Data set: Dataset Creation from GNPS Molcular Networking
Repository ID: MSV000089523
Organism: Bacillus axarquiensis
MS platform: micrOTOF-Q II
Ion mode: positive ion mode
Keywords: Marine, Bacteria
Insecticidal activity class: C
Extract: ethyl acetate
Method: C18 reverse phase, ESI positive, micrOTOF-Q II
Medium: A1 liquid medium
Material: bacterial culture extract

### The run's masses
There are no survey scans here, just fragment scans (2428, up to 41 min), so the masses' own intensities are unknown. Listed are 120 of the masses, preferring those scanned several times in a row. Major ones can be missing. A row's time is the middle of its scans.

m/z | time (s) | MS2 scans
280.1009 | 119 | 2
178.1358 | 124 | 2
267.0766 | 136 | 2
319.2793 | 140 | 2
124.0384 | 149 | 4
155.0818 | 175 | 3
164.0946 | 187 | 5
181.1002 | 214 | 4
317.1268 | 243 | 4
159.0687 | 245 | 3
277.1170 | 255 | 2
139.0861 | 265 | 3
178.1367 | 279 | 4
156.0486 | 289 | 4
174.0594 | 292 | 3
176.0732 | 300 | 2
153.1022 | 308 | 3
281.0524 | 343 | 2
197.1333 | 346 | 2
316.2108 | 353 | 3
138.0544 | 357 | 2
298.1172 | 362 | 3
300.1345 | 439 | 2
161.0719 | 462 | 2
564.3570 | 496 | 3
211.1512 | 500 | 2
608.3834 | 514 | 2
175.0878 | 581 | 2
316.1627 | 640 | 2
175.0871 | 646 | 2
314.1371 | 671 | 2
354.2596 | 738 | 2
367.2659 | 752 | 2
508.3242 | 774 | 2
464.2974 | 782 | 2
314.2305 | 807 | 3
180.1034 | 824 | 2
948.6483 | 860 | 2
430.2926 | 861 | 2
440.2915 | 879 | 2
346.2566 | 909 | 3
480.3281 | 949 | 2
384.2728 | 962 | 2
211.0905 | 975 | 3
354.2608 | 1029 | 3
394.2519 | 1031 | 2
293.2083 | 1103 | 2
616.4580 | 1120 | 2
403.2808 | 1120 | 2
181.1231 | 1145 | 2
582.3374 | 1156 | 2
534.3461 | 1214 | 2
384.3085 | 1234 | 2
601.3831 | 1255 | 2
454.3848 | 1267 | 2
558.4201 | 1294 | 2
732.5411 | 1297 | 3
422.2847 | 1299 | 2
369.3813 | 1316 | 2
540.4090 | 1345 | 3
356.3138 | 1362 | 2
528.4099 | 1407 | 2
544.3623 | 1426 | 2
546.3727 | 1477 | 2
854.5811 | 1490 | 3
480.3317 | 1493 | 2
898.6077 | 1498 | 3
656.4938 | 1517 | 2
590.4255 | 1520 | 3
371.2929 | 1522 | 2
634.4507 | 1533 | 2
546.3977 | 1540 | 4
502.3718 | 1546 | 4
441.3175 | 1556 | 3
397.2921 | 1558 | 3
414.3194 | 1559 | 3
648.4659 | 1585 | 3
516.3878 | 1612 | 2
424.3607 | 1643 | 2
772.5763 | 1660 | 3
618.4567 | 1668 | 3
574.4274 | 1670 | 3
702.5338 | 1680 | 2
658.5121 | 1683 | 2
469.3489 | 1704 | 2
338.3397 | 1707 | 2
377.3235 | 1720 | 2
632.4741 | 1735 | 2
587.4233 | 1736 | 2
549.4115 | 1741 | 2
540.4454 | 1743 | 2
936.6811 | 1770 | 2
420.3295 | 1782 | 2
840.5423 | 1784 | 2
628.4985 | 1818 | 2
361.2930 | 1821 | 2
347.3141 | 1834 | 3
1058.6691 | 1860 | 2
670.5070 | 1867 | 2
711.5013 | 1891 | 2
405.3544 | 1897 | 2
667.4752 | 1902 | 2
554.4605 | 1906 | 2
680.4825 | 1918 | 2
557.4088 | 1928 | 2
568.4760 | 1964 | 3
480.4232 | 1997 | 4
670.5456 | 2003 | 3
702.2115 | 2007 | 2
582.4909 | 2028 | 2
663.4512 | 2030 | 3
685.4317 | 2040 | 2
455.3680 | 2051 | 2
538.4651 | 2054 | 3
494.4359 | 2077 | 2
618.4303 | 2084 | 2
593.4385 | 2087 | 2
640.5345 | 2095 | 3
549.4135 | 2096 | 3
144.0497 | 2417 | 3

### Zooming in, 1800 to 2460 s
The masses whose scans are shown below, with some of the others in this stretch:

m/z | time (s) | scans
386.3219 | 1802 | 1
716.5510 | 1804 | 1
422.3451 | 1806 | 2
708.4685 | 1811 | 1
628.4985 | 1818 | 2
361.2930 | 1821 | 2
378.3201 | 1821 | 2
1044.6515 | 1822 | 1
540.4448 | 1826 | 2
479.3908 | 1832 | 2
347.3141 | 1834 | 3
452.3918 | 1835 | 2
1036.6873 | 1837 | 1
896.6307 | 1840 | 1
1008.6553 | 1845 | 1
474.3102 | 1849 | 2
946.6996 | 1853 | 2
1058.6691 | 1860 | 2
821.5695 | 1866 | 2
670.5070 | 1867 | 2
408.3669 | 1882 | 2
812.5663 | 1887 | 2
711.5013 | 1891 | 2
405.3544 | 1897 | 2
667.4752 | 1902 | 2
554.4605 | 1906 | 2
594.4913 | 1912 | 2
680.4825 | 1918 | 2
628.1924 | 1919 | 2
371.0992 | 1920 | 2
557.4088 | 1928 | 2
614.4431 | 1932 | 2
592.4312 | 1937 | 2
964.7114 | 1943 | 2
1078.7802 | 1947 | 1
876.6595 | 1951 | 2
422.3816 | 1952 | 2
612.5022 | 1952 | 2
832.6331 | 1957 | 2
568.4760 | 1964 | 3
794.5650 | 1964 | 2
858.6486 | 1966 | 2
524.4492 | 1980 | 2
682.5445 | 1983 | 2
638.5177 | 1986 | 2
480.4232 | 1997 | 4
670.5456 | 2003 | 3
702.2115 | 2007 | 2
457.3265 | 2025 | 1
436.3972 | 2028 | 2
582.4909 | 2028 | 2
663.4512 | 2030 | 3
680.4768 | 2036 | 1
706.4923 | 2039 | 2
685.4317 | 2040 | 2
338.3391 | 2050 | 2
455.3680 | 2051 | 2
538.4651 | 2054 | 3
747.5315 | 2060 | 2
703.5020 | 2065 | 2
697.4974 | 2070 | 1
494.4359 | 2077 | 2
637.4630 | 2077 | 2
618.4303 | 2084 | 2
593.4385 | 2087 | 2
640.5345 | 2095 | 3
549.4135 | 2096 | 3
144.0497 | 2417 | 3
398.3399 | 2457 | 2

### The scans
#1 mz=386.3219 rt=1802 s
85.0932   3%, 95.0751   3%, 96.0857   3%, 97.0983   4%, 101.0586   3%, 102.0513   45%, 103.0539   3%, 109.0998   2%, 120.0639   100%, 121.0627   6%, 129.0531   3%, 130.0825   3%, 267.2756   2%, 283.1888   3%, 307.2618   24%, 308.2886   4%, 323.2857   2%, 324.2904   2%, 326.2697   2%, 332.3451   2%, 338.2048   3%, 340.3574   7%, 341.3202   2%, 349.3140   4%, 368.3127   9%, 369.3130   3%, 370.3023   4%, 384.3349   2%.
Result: Composition C22H44NO4+; not identified further. Likely class: Carboxylic acids and derivatives.
Peak assignments: 120.0639 = C4H10NO3+; 121.0627 = C8H9O+; 307.2618 = C20H35O2+; 368.3127 = C22H42NO3+

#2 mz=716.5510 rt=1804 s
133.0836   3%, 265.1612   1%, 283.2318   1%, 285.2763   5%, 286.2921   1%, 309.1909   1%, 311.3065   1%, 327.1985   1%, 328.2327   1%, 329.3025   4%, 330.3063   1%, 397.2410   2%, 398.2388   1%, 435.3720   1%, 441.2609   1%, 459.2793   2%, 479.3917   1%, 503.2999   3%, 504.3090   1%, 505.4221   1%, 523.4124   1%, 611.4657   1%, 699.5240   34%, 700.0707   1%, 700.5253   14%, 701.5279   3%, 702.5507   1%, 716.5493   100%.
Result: Composition C36H78NO12+; not identified further. Likely class: Organooxygen compounds.
Peak assignments: 133.0836 = C6H13O3+; 285.2763 = C18H37O2+; 329.3025 = C20H41O3+; 459.2793 = C20H43O11+; 503.2999 = C22H47O12+; 699.5240 = C36H75O12+; 716.5493 = C36H78NO12+ (precursor)

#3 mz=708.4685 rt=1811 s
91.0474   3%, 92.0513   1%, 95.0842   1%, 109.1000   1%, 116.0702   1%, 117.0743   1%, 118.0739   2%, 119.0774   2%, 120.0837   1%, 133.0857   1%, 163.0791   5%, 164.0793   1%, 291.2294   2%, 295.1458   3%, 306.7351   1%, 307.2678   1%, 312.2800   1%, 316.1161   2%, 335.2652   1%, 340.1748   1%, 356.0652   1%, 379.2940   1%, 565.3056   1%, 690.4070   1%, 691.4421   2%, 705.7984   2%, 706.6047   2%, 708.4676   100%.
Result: Precursor loses NH3 to 691.4421. Small ions: 116.0702 C5H10NO2+.

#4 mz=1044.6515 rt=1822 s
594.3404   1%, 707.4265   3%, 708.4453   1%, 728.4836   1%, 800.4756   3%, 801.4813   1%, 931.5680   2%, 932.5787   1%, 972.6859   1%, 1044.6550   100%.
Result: Best ion formula, uncertain: C52H91N7NaO13+. Likely class: Peptidomimetics.
Possible structures for C52H91N7O13 [M+Na]+ (probability): 0.06 CCC(C)CCCCCCCC1CC(=O)NC(CCC(=O)O)C(=O)NC(CC(C)C)C(=O)NC(CC(C)C)C(=O)NC(C(C)C)C(=O)NC(CC(=O)O)C(=O)NC(CC(C)C)C(=O)NC(CC(C)C)C(=O)O1; 0.06 CCC(C)C1NC(=O)C(CC(C)C)NC(=O)C(CC(=O)O)NC(=O)C(C(C)C)NC(=O)C(CC(C)C)NC(=O)C(CC(C)C)NC(=O)C(CCC(=O)O)NC(=O)CC(CCCCCCCCC(C)C)OC1=O; 0.04 Surfactin B, CC(C)CCCCCCCCC1CC(=O)NC(CCC(=O)O)C(=O)NC(CC(C)C)C(=O)NC(CC(C)C)C(=O)NC(C(C)C)C(=O)NC(CC(=O)O)C(=O)NC(CC(C)C)C(=O)NC(CC(C)C)C(=O)O1; 0.84 none of these

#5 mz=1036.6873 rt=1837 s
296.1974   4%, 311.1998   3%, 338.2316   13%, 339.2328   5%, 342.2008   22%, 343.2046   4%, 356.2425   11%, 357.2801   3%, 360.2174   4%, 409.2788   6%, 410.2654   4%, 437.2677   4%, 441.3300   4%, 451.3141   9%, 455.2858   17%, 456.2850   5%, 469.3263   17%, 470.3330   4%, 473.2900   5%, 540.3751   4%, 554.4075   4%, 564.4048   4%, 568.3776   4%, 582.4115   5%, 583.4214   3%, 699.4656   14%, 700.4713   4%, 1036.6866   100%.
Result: Likely formula C53H93N7O13 ([M+H]+, ion C53H94N7O13+). Likely class: Peptidomimetics.
Peak assignments: 357.2801 = C24H37O2+; 1036.6866 = C53H94N7O13+ (precursor)

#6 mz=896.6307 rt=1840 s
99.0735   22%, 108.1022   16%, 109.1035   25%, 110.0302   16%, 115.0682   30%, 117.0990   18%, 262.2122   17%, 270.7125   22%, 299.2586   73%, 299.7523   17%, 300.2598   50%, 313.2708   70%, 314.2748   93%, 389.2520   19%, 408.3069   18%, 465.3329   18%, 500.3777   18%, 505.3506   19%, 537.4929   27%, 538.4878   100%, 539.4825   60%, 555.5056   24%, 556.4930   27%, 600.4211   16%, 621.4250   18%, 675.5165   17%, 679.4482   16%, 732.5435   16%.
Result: Level 4: C46H90NO15+.
Peak assignments: 299.2586 = C18H35O3+; 313.2708 = C19H37O3+; 389.2520 = C20H37O7+; 408.3069 = C24H42NO4+; 465.3329 = C31H45O3+; 556.4930 = C33H66NO5+; 621.4250 = C32H61O11+; 732.5435 = C43H74NO8+

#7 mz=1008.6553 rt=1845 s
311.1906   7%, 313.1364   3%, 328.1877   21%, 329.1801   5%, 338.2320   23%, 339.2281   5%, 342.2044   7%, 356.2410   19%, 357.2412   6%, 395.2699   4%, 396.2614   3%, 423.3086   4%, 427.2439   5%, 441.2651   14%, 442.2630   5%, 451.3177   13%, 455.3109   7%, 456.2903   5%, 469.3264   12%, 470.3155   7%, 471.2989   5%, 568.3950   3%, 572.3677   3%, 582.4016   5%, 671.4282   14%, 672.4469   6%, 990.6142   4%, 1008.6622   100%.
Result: Likely Surfactin A, CC(C)CCCCCCCC1CC(=O)NC(CCC(=O)O)C(=O)NC(CC(C)C)C(=O)NC(CC(C)C)C(=O)NC(C(C)C)C(=O)NC(CC(=O)O)C(=O)NC(CC(C)C)C(=O)NC(CC(C)C)C(=O)O1 or a close isomer (C51H89N7O13, [M+H]+). Likely class: Peptidomimetics.
Possible structures for C51H89N7O13 [M+H]+ (probability): 0.43 Surfactin A, CC(C)CCCCCCCC1CC(=O)NC(CCC(=O)O)C(=O)NC(CC(C)C)C(=O)NC(CC(C)C)C(=O)NC(C(C)C)C(=O)NC(CC(=O)O)C(=O)NC(CC(C)C)C(=O)NC(CC(C)C)C(=O)O1; 0.11 CCC(C)CCCCCCC1CC(=O)NC(CCC(=O)O)C(=O)NC(CC(C)C)C(=O)NC(CC(C)C)C(=O)NC(C(C)C)C(=O)NC(CC(=O)O)C(=O)NC(CC(C)C)C(=O)NC(CC(C)C)C(=O)O1; 0.46 none of these
Peak assignments: 311.1906 = C11H27N4O6+; 1008.6622 = C51H90N7O13+ (precursor)

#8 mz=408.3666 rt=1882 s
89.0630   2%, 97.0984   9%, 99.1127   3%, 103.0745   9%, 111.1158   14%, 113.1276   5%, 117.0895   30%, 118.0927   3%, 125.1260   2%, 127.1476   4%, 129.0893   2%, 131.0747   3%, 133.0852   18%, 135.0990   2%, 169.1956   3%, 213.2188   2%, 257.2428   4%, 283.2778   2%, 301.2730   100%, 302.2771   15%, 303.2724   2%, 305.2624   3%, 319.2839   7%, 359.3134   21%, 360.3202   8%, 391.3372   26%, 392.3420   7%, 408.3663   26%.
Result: Likely formula C22H46O5 ([M+NH4]+, ion C22H50NO5+).

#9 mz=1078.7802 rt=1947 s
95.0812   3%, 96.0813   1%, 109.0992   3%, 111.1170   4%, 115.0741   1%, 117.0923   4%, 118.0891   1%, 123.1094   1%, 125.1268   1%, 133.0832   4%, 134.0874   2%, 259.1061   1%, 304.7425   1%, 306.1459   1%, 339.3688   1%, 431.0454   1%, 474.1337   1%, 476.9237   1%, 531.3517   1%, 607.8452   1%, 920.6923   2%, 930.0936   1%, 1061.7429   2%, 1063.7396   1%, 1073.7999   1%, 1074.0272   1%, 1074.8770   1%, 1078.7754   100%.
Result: Small ions: 117.0923 C6H13O2+, 111.1170 C8H15+, 96.0813 C6H10N+.

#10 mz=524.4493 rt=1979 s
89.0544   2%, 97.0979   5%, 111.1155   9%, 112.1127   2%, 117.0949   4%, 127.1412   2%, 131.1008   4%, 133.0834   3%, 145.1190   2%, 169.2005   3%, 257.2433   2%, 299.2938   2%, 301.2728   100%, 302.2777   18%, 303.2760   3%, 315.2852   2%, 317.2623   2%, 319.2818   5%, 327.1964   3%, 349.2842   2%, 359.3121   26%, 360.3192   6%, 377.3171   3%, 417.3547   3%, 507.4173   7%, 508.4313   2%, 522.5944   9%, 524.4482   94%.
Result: Best ion formula, uncertain: C28H62NO7+. Much of the strong signal is not assigned to this ion.

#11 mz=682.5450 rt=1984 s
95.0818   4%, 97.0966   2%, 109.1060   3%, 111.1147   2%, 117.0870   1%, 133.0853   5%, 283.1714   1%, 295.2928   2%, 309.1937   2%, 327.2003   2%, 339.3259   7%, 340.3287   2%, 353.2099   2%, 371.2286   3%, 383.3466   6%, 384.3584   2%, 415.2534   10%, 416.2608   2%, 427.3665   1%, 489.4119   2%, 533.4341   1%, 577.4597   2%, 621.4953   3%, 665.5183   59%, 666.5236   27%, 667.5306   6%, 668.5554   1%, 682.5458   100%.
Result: Likely formula C36H72O10 ([M+NH4]+, ion C36H76NO10+).
Possible structures for C36H72O10 [M+NH4]+ (probability): 0.45 CCCCCCCCC=CCCCCCCCCOCCOCCOCCOCCOCCOCCOCCOCCOCCO; 0.04 CCCCCCCCCCCCCCCCCCCC(=O)OCCOCCOCCOCCOCCOCCOCCOCCO (in silico); 0.51 none of these
Peak assignments: 339.3259 = C22H43O2+; 415.2534 = C18H39O10+; 577.4597 = C32H65O8+; 621.4953 = C34H69O9+; 665.5183 = C36H73O10+; 682.5458 = C36H76NO10+ (precursor)

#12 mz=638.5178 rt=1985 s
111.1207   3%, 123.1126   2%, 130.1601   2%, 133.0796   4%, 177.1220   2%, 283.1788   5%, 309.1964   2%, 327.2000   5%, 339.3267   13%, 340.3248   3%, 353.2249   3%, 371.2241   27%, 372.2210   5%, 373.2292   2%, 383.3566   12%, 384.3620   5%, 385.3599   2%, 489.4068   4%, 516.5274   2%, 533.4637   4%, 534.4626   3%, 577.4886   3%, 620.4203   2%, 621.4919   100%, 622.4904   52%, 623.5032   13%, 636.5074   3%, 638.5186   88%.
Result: Composition C34H72NO9+; not identified further.
Peak assignments: 327.2000 = C14H31O8+; 339.3267 = C22H43O2+; 371.2241 = C16H35O9+; 372.2210 = C15H34NO9+; 621.4919 = C34H69O9+; 622.4904 = C33H68NO9+; 638.5186 = C34H72NO9+ (precursor)

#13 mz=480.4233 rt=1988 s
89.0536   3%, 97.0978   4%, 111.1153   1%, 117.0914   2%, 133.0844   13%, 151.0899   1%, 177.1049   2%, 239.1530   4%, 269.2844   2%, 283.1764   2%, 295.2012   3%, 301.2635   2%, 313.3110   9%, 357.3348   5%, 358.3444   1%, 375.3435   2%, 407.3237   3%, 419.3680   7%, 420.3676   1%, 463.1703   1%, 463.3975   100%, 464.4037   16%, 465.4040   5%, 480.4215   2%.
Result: Likely formula C26H54O6 ([M+NH4]+, ion C26H58NO6+). Likely class: Organooxygen compounds.
Possible structures for C26H54O6 [M+NH4]+ (probability): 0.46 2-[2-[2-[2-(2-hexadecoxyethoxy)ethoxy]ethoxy]ethoxy]ethanol, CCCCCCCCCCCCCCCCOCCOCCOCCOCCOCCO; 0.54 none of these
Peak assignments: 419.3680 = C24H51O5+; 463.3975 = C26H55O6+; 480.4215 = C26H58NO6+ (precursor)

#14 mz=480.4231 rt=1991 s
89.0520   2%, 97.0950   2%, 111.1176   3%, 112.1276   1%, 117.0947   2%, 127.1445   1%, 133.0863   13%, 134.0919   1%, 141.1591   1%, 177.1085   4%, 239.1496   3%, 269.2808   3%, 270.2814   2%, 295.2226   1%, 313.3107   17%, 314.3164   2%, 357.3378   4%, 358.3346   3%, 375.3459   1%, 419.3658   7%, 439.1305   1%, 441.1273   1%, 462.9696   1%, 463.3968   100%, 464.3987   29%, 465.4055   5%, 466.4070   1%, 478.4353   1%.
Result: Precursor loses NH3 to 463.3968.

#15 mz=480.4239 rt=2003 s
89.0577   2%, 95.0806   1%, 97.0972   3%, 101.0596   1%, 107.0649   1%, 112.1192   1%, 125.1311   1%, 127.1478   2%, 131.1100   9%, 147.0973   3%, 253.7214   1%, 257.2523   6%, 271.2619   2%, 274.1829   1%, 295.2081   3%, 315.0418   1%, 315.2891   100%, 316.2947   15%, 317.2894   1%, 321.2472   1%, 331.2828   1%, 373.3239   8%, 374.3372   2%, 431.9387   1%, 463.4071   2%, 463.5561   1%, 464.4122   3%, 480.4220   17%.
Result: Best ion formula, uncertain: C26H58NO6+. Much of the strong signal is not assigned to this ion.

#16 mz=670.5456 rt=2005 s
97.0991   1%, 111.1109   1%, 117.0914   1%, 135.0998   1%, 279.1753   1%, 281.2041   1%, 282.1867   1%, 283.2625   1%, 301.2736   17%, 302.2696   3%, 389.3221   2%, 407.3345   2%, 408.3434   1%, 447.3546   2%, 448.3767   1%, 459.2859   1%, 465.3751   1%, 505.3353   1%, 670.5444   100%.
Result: Small ions: 97.0991 C7H13+. Candidate ion formulas, none certain: C39H77NO5P+ 0.09.

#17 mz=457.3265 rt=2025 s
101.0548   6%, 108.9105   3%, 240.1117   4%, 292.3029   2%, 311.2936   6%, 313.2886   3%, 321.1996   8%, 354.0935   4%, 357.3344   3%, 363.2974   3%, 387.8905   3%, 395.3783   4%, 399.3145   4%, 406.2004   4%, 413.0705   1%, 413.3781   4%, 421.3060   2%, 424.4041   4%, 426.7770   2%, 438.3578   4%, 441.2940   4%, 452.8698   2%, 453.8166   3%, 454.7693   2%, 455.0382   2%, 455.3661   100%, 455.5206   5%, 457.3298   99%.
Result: Best ion formula, uncertain: C24H50KO5+. Another ion of the same compound would help confirm this.

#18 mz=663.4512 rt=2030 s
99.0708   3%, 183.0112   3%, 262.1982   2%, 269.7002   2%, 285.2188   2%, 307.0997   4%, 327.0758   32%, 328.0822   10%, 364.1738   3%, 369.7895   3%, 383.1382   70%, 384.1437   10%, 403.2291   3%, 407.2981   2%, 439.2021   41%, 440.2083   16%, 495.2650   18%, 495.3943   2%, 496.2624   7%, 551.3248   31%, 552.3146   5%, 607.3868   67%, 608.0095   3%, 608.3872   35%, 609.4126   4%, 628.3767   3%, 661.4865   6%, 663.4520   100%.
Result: Tentative: Tris(2,4-di-tert-butylphenyl)phosphate (C42H63O4P, [M+H]+), CC(C)(C)c1ccc(OP(=O)(Oc2ccc(C(C)(C)C)cc2C(C)(C)C)Oc2ccc(C(C)(C)C)cc2C(C)(C)C)c(C(C)(C)C)c1, or a close isomer. (Organic phosphoric acids and derivatives).
Peak assignments: 383.1382 = C22H24O4P+; 439.2021 = C26H32O4P+; 495.2650 = C30H40O4P+; 551.3248 = C34H48O4P+; 607.3868 = C38H56O4P+; 663.4520 = C42H64O4P+ (precursor)

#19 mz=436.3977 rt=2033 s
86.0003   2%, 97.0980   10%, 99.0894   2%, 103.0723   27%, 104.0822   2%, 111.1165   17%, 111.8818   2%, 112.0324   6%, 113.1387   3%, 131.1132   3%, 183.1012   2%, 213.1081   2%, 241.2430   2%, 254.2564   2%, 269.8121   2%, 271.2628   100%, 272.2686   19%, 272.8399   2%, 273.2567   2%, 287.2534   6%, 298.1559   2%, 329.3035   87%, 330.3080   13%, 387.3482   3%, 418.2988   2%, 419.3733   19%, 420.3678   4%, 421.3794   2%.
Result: Best ion formula, uncertain: C24H54NO5+. Much of the strong signal is not assigned to this ion.

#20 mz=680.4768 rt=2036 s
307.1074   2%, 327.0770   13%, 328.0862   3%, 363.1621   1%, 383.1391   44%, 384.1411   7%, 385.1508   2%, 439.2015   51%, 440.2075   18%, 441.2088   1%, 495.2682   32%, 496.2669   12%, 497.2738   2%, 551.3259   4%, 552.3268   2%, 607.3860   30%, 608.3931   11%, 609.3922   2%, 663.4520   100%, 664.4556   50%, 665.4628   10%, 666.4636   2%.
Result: [M+NH4]+ of C42H63O4P, probably Tris(2,4-di-tert-butylphenyl)phosphate, CC(C)(C)c1ccc(OP(=O)(Oc2ccc(C(C)(C)C)cc2C(C)(C)C)Oc2ccc(C(C)(C)C)cc2C(C)(C)C)c(C(C)(C)C)c1. Likely class: Organic phosphoric acids and derivatives.
Possible structures for C42H63O4P [M+NH4]+ (probability): 0.83 Tris(2,4-di-tert-butylphenyl)phosphate, CC(C)(C)c1ccc(OP(=O)(Oc2ccc(C(C)(C)C)cc2C(C)(C)C)Oc2ccc(C(C)(C)C)cc2C(C)(C)C)c(C(C)(C)C)c1; 0.17 none of these
Peak assignments: 383.1391 = C22H24O4P+; 439.2015 = C26H32O4P+; 495.2682 = C30H40O4P+; 551.3259 = C34H48O4P+; 607.3860 = C38H56O4P+; 663.4520 = C42H64O4P+

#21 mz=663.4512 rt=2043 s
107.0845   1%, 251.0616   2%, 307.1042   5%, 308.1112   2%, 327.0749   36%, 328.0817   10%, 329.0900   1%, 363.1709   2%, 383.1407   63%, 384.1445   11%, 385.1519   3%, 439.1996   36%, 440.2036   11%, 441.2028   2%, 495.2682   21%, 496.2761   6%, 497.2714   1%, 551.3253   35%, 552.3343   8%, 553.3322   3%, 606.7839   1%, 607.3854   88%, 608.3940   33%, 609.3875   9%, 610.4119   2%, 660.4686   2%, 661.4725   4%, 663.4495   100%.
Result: Composition C42H64O4P+; not identified further. Likely class: Organic phosphoric acids and derivatives.
Peak assignments: 327.0749 = C18H16O4P+; 383.1407 = C22H24O4P+; 439.1996 = C26H32O4P+; 495.2682 = C30H40O4P+; 551.3253 = C34H48O4P+; 607.3854 = C38H56O4P+; 663.4495 = C42H64O4P+ (precursor)

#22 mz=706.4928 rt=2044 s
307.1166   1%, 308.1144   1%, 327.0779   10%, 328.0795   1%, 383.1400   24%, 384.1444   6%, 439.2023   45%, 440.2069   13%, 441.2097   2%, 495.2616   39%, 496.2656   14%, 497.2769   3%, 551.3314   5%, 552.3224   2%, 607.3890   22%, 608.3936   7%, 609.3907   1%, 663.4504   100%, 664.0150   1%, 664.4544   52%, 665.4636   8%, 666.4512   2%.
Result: Candidate ion formulas, none certain: C37H73NO9P+ 0.10.

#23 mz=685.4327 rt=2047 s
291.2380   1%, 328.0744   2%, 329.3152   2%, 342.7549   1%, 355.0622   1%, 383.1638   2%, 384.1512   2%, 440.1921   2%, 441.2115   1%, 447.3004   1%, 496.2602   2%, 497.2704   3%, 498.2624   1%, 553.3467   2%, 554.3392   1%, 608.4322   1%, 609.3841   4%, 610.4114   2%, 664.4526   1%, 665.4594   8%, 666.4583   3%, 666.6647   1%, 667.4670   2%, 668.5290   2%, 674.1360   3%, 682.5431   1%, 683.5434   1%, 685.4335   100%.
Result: Comes out with scan 20, and the two masses fit one molecule, C42H63O4P, as [M+NH4]+ there and [M+Na]+ here. The ion is then C42H63NaO4P+.

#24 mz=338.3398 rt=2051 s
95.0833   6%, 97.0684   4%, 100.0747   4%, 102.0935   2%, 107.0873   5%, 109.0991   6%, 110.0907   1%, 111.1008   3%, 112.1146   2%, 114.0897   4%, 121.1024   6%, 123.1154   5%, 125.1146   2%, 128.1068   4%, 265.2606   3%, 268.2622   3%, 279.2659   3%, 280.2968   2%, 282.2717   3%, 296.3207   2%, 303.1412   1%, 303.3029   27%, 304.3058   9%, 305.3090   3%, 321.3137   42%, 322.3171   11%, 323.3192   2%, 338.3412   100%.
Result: Likely formula C22H43NO ([M+H]+, ion C22H44NO+). Likely class: Fatty Acyls.
Peak assignments: 95.0833 = C7H11+; 100.0747 = C5H10NO+; 109.0991 = C8H13+; 114.0897 = C6H12NO+; 121.1024 = C9H13+; 123.1154 = C9H15+; 128.1068 = C7H14NO+; 268.2622 = C17H34NO+; 279.2659 = C19H35O+; 303.3029 = C22H39+; 321.3137 = C22H41O+; 338.3412 = C22H44NO+ (precursor)

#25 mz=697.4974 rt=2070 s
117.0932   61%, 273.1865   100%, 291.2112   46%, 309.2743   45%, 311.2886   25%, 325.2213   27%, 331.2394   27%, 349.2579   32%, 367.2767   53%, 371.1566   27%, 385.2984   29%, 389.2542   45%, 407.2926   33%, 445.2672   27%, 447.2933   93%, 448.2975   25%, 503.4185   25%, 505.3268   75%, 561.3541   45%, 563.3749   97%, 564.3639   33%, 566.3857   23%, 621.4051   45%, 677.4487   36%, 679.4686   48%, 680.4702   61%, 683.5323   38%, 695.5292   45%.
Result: Precursor loses NH3 to 680.4702.

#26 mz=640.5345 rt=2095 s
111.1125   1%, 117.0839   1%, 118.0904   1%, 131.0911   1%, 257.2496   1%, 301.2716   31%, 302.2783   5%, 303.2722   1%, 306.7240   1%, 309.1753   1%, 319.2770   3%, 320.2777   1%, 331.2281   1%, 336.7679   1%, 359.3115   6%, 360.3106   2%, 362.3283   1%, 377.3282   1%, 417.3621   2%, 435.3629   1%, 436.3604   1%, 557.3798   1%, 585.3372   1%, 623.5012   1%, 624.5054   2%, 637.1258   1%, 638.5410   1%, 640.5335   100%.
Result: Best ion formula, uncertain: C34H74NO9+.
Peak assignments: 301.2716 = C18H37O3+; 623.5012 = C34H71O9+; 624.5054 = C33H70NO9+; 640.5335 = C34H74NO9+ (precursor)

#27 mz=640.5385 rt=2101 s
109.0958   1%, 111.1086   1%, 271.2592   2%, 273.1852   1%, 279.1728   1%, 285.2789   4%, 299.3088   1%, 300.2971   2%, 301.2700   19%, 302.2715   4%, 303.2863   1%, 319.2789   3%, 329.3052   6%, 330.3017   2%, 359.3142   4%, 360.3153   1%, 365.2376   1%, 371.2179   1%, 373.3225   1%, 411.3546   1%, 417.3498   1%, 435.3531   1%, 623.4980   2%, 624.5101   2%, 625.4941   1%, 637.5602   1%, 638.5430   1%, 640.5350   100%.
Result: Formula only (level 4): C35H67F2N7O, [M+H]+.
Peak assignments: 271.2592 = C13H31N6+; 299.3088 = C20H40F+; 300.2971 = C17H38N3O+; 329.3052 = C18H38FN4+; 330.3017 = C17H37FN5+; 435.3531 = C27H45F2N2+; 624.5101 = C34H64F2N7O+; 640.5350 = C35H68F2N7O+ (precursor)

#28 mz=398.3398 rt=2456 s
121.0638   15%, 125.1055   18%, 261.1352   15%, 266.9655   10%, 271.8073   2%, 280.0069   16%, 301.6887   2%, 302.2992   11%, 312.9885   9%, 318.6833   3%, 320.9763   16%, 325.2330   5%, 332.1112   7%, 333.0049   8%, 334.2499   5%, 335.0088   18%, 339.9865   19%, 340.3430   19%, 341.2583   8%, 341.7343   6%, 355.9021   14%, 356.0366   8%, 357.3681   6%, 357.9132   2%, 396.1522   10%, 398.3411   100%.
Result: Best ion formula, uncertain: C27H44NO+. This scan alone may not settle the call. Much of the strong signal is not assigned to this ion.

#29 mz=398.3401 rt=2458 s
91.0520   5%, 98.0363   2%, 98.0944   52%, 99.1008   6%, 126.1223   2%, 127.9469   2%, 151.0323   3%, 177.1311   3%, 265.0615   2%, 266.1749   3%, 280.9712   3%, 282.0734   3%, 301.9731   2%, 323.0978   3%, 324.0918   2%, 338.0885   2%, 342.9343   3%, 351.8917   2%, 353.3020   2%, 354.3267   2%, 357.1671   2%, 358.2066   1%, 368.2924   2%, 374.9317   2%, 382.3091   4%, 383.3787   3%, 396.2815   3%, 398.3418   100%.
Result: [M+H]+ of C27H43NO; best candidate, uncertain: Solanidine, CC1CCC2C(C)C3C(CC4C5CC=C6CC(O)CCC6(C)C5CCC43C)N2C1. Likely class: Steroids and steroid derivatives.
Possible structures for C27H43NO [M+H]+ (probability): 0.61 Solanidine, CC1CCC2C(C)C3C(CC4C5CC=C6CC(O)CCC6(C)C5CCC43C)N2C1; 0.04 CC1CCC2C(C)C3C(CC4C5CCC6=CC(O)CCC6(C)C5CCC43C)N2C1; 0.35 none of these
Peak assignments: 91.0520 = C7H7+; 98.0944 = C6H12N+; 382.3091 = C26H40NO+; 398.3418 = C27H44NO+ (precursor)

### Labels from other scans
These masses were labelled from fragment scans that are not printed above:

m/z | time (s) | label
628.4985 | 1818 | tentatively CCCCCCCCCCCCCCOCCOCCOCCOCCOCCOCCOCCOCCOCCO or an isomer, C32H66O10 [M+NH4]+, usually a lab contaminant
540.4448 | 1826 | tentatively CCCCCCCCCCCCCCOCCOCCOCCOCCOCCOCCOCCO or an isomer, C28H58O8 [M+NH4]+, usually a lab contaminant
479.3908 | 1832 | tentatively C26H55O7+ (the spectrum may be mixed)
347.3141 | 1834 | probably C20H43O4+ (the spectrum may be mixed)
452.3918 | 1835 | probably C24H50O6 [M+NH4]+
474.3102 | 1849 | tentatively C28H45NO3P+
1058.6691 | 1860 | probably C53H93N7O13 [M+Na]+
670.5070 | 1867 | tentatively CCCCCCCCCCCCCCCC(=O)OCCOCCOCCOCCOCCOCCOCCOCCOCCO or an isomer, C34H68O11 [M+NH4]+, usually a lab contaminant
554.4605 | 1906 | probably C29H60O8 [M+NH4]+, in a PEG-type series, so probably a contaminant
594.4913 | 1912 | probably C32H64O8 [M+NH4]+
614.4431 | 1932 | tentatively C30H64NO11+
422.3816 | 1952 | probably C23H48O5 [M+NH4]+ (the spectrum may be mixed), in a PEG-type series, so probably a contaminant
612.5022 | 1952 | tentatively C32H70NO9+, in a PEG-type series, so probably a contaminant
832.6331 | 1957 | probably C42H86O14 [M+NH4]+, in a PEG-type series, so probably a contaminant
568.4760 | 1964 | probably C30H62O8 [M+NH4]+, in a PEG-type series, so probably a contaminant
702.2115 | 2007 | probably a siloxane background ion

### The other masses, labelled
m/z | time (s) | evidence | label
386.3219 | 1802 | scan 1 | C22H44NO4+
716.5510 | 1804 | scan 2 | C36H78NO12+
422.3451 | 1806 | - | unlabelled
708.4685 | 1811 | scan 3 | unlabelled
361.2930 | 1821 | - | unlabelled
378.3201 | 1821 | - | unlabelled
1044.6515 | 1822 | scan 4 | tentatively C52H91N7NaO13+
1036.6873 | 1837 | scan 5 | probably C53H93N7O13 [M+H]+
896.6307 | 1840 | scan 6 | C46H90NO15+
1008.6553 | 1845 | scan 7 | likely Surfactin A or an isomer, C51H89N7O13 [M+H]+
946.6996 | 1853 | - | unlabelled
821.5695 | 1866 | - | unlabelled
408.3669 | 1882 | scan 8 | probably C22H46O5 [M+NH4]+
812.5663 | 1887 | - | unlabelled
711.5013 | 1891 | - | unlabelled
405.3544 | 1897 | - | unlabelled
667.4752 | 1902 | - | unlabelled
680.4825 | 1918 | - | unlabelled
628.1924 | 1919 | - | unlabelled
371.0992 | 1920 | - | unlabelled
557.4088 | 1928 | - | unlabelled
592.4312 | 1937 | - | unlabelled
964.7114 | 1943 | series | probably an ethoxylated polymer, in a series with steps of C2H4O
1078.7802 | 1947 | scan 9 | unlabelled
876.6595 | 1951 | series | probably an ethoxylated polymer, in a series with steps of C2H4O
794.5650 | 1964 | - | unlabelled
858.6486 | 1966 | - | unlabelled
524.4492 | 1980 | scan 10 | tentatively C28H62NO7+ (the spectrum may be mixed), in a PEG-type series, so probably a contaminant
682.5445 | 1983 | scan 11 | probably C36H72O10 [M+NH4]+
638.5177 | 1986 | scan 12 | C34H72NO9+
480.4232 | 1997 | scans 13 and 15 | probably C26H54O6 [M+NH4]+, in a PEG-type series, so probably a contaminant
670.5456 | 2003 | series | probably an ethoxylated polymer, in a series with steps of C2H4O
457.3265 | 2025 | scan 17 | tentatively C24H50KO5+
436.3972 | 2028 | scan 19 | tentatively C24H54NO5+ (the spectrum may be mixed), in a PEG-type series, so probably a contaminant
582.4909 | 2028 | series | probably an ethoxylated polymer, in a series with steps of C2H4O
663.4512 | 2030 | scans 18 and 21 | tentatively Tris(2,4-di-tert-butylphenyl)phosphate or an isomer, C42H63O4P [M+H]+, usually a lab contaminant
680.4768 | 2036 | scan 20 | likely Tris(2,4-di-tert-butylphenyl)phosphate, C42H63O4P [M+NH4]+, usually a lab contaminant
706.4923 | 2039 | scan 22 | unlabelled
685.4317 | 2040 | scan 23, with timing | probably [M+Na]+ of the molecule that gives 680.4768 (likely Tris(2,4-di-tert-butylphenyl)phosphate), usually a lab contaminant
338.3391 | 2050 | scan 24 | probably C22H43NO [M+H]+
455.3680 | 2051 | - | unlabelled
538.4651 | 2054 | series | probably an ethoxylated polymer, in a series with steps of C2H4O
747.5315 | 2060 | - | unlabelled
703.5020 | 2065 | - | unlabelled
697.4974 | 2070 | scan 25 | unlabelled
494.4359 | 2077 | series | probably an ethoxylated polymer, in a series with steps of C2H4O
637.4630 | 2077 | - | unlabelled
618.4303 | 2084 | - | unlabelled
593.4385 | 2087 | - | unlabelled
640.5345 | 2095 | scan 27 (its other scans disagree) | probably C35H67F2N7O [M+H]+
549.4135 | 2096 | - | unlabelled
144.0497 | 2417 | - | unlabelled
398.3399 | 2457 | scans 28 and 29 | tentatively Solanidine, C27H43NO [M+H]+

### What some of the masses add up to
- At 2036 s, 2 masses probably come from one molecule, likely Tris(2,4-di-tert-butylphenyl)phosphate (C42H63O4P), usually a lab contaminant: 680.4768 [M+NH4]+ and 685.4317 [M+Na]+.